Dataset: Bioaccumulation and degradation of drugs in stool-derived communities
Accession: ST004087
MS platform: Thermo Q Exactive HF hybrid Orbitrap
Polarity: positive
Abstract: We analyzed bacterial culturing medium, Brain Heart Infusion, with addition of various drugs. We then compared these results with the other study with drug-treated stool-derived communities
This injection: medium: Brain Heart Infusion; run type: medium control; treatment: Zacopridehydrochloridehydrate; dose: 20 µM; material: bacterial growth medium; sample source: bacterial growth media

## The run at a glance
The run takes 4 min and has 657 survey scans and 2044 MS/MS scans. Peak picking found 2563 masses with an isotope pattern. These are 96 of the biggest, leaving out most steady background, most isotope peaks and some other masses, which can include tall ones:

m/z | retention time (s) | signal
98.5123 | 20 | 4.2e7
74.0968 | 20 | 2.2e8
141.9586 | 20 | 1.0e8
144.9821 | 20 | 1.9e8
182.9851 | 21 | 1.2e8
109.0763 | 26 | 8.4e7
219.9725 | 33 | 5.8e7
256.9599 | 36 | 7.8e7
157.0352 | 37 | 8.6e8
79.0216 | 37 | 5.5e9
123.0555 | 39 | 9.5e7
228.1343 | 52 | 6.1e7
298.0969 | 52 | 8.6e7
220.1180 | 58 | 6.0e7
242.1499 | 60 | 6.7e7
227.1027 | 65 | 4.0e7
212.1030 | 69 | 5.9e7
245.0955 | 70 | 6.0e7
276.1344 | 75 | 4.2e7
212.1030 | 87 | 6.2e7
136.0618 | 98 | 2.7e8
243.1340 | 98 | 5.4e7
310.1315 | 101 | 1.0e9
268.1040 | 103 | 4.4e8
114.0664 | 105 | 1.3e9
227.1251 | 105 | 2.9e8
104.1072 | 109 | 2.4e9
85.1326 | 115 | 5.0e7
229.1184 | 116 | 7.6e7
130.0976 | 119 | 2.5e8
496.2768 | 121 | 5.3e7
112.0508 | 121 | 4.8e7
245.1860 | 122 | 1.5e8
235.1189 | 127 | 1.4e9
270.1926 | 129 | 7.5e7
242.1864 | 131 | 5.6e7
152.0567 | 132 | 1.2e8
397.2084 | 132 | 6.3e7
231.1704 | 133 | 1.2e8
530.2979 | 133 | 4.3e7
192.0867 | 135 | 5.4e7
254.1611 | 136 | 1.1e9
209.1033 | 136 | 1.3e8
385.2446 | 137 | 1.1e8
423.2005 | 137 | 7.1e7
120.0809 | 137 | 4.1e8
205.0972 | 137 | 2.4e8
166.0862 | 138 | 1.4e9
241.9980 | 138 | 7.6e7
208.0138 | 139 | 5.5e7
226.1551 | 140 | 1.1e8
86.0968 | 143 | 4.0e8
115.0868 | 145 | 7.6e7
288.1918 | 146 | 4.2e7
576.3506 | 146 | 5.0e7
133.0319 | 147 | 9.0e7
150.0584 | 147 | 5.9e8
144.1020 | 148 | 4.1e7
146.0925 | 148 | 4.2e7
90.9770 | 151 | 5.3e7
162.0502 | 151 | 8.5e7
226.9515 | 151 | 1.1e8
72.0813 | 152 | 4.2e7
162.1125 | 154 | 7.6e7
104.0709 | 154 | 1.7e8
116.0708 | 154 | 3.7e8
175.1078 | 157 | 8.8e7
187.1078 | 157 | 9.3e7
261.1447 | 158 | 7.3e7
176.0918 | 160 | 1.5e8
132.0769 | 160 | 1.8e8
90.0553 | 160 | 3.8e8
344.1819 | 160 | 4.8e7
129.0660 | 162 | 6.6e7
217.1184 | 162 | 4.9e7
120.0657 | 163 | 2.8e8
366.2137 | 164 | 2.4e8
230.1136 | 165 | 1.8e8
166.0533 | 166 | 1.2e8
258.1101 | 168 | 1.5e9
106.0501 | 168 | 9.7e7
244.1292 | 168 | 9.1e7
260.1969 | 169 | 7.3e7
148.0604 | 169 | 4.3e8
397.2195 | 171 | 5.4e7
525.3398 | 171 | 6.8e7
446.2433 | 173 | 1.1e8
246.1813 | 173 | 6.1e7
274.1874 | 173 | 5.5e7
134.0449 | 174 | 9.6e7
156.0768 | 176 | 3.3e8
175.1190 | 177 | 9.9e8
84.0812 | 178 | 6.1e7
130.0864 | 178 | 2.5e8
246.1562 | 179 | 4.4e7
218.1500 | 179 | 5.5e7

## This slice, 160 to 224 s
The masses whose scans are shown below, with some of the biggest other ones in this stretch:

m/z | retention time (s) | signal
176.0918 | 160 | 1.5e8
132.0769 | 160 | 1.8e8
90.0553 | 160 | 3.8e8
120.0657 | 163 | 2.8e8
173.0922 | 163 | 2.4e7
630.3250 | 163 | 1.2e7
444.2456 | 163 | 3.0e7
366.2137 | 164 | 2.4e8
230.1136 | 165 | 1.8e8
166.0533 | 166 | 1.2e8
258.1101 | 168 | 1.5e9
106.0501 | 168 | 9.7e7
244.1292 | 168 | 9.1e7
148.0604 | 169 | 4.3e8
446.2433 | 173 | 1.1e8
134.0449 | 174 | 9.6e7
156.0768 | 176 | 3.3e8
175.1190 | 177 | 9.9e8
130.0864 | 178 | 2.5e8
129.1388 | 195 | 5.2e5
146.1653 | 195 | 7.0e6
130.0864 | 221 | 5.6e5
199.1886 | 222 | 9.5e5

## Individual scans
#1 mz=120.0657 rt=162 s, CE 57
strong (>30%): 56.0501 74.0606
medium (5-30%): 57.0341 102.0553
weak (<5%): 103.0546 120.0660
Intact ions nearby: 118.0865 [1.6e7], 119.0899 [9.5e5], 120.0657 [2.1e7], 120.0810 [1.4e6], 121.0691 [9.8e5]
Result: C4H10NO3+; most likely C4H9NO3 as [M+H]+. No structure assigned. Likely class: Carboxylic acids and derivatives.
Fragment ions:
56.0501: C3H6N+
57.0341: C3H5O+
74.0606: C3H8NO+
102.0553: C4H8NO2+
120.0660: C4H10NO3+ (precursor)
Possible structures for C4H9NO3 [M+H]+ (probability):
threonine, CC(O)C(N)C(=O)O: 0.16
other: 0.84

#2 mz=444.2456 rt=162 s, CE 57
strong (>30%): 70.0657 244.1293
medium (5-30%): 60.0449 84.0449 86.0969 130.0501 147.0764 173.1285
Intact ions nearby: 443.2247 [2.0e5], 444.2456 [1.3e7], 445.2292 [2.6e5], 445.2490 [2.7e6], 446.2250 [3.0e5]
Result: C19H34N5O7+; most likely C19H33N5O7 as [M+H]+. No structure assigned.
Fragment ions:
60.0449: C2H6NO+
70.0657: C4H8N+
84.0449: C4H6NO+
86.0969: C5H12N+
130.0501: C5H8NO3+
147.0764: C5H11N2O3+
173.1285: C8H17N2O2+
244.1293: C10H18N3O4+

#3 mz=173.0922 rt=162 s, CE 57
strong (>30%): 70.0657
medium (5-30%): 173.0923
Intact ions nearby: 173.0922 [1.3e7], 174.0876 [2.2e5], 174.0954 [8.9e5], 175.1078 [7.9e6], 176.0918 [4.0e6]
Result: The ion is C7H13N2O3+. Possibly formed in the source.
Fragment ions:
70.0657: C4H8N+
173.0923: C7H13N2O3+ (precursor)

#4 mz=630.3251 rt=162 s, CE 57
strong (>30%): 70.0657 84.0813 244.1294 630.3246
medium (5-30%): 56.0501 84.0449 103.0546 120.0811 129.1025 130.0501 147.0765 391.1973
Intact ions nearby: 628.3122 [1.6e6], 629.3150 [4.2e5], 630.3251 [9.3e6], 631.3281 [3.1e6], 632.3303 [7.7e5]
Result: C30H44N7O8+; most likely C30H43N7O8 as [M+H]+. No structure assigned. Likely class: Polypeptides.
Fragment ions:
56.0501: C3H6N+
70.0657: C4H8N+
84.0449: C4H6NO+
84.0813: C5H10N+
103.0546: C8H7+
120.0811: C8H10N+
129.1025: C6H13N2O+
130.0501: C5H8NO3+
147.0765: C5H11N2O3+
244.1294: C10H18N3O4+
391.1973: C17H25N7O4+•
630.3246: C30H44N7O8+ (precursor)
Possible structures for C30H43N7O8 [M+H]+ (probability):
NCCCCC(NC(=O)C1CCC(=O)N1)C(=O)NC(Cc1ccccc1)C(=O)N1CCCC1C(=O)NC(CCC(N)=O)C(=O)O (in silico): 0.23
other: 0.77

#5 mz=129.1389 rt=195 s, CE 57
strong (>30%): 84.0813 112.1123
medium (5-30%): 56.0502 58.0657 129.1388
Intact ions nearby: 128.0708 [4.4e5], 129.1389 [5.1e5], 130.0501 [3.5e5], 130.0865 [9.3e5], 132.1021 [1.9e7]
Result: The ion is C7H17N2+. Likely class: Organonitrogen compounds.
Fragment ions:
56.0502: C3H6N+
58.0657: C3H8N+
84.0813: C5H10N+
112.1123: C7H14N+
129.1388: C7H17N2+ (precursor)
Possible structures for C7H16N2 [M+H]+ (probability):
3-pyrrolidin-1-ylpropan-1-amine, NCCCN1CCCC1: 0.38
other: 0.62

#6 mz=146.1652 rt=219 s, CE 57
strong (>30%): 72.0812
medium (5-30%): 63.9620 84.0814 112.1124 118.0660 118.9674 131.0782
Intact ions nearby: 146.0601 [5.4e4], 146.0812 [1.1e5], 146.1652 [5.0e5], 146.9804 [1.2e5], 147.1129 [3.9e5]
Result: [M+H]+ of C7H19N3, probably spermidine, NCCCCNCCCN. Likely class: Organonitrogen compounds.
Fragment ions:
72.0812: C4H10N+ from *CCCCN
Possible structures for C7H19N3 [M+H]+ (probability):
spermidine, NCCCCNCCCN: 0.82
other: 0.18

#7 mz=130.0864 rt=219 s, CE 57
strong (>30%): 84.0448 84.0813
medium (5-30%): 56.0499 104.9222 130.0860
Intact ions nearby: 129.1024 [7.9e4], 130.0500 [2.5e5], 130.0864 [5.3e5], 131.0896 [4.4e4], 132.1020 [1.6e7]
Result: [M+H]+ of C6H11NO2; best candidate, uncertain: Pipecolic acid, O=C(O)C1CCCCN1. Likely class: Carboxylic acids and derivatives.
Fragment ions:
56.0499: C3H6N+
84.0448: C4H6NO+
84.0813: C5H10N+
130.0860: C6H12NO2+ (precursor)
Possible structures for C6H11NO2 [M+H]+ (probability):
Pipecolic acid, O=C(O)C1CCCCN1: 0.70
other: 0.30

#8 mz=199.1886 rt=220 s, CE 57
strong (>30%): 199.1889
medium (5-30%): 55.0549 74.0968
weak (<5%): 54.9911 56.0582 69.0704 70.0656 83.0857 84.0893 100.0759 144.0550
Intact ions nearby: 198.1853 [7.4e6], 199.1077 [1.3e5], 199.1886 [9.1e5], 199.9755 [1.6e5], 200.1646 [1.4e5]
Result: [M+H]+ of C12H23NO; best candidate, uncertain: Azacyclotridecan-2-one, O=C1CCCCCCCCCCCN1. The selected precursor is its M+1 isotope peak.

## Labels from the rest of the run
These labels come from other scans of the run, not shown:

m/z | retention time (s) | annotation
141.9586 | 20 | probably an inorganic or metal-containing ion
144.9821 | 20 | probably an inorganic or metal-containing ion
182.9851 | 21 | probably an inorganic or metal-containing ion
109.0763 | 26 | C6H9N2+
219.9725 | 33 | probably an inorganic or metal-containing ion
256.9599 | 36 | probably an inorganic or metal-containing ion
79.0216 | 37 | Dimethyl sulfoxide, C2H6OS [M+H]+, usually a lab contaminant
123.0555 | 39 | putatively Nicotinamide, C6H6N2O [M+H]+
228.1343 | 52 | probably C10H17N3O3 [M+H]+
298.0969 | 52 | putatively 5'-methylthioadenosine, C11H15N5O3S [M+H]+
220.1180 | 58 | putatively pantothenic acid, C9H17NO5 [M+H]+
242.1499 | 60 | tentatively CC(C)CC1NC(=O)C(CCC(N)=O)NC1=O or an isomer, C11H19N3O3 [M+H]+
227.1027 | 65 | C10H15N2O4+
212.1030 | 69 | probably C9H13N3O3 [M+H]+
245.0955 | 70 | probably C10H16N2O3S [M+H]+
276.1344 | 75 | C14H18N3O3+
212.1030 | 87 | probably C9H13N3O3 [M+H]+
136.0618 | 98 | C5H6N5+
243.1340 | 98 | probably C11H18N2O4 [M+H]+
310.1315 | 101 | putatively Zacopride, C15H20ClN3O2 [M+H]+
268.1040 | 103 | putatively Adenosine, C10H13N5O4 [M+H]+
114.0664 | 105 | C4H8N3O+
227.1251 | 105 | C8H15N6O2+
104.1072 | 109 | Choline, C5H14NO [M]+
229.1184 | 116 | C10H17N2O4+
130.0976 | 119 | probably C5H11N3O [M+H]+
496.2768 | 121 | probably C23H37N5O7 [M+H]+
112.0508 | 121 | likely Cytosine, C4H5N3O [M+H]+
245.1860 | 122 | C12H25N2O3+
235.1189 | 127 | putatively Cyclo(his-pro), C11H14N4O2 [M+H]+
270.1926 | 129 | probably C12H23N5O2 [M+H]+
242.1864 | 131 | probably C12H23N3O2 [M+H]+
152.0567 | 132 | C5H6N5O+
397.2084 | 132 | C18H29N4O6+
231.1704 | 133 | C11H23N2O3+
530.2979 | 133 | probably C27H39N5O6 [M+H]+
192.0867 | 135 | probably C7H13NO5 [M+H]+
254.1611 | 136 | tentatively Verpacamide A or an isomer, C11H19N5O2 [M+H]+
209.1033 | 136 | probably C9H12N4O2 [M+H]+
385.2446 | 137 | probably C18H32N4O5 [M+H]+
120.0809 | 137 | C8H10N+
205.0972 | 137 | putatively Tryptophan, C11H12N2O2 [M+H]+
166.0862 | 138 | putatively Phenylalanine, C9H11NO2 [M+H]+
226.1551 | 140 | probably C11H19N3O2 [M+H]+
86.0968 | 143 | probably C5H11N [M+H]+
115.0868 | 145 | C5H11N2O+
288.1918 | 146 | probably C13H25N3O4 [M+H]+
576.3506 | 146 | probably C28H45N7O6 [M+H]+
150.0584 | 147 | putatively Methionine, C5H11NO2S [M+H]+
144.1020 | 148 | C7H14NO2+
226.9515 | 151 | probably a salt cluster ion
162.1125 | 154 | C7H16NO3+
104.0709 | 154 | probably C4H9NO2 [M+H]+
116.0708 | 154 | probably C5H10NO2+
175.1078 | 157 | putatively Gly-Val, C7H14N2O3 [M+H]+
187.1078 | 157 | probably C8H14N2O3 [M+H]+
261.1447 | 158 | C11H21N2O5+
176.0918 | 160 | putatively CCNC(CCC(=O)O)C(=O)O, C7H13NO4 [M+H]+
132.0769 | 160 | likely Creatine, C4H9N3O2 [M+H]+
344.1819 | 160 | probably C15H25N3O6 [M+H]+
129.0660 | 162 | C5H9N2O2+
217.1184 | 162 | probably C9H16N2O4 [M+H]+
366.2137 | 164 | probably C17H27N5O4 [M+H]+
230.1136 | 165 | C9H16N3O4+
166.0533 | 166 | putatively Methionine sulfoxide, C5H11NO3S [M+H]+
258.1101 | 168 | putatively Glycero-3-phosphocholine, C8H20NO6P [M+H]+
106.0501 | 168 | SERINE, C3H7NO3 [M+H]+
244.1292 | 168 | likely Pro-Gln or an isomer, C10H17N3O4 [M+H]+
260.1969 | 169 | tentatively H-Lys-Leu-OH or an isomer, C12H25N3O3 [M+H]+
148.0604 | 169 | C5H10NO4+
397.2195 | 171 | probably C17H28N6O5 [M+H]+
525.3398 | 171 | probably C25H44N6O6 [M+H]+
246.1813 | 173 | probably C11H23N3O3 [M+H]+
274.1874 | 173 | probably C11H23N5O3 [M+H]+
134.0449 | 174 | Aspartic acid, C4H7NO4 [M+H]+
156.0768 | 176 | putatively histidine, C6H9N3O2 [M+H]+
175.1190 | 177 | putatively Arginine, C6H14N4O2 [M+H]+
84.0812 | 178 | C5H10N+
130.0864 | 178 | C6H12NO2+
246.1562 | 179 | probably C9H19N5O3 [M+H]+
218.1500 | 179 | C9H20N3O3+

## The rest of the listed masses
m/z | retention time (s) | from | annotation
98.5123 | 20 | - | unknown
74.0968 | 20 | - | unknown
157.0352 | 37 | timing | probably [2M+H]+ of the molecule that gives 79.0216 (Dimethyl sulfoxide), usually a lab contaminant
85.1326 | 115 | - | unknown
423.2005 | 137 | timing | probably [M+K]+ of the molecule that gives 385.2446 (C18H32N4O5)
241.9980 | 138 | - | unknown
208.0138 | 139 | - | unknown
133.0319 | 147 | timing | probably [M+H-NH3]+ of the molecule that gives 150.0584 (putatively Methionine)
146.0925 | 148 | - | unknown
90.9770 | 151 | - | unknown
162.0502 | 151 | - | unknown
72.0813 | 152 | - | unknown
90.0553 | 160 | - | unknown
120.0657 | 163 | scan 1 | probably C4H9NO3 [M+H]+
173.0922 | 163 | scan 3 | probably C7H13N2O3+
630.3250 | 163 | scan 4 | probably C30H43N7O8 [M+H]+
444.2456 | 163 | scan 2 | probably C19H33N5O7 [M+H]+
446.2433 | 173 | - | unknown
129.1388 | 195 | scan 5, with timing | probably [M+H-NH3]+ of the molecule that gives 146.1653 (likely spermidine)
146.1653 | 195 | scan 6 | likely spermidine, C7H19N3 [M+H]+
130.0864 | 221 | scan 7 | tentatively Pipecolic acid, C6H11NO2 [M+H]+
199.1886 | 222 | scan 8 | perhaps an isotope peak of C12H24NO+

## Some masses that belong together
- At 37 s, 2 masses probably come from one molecule, Dimethyl sulfoxide (C2H6OS), usually a lab contaminant: 79.0216 [M+H]+ and 157.0352 [2M+H]+.
- At 137 s, 2 masses probably come from one molecule, C18H32N4O5: 385.2446 [M+H]+ and 423.2005 [M+K]+.
- At 147 s, 2 masses probably come from one molecule, putatively Methionine (C5H11NO2S): 150.0584 [M+H]+ and 133.0319 [M+H-NH3]+.
- At 195 s, 2 masses probably come from one molecule, likely spermidine (C7H19N3): 146.1653 [M+H]+ and 129.1388 [M+H-NH3]+.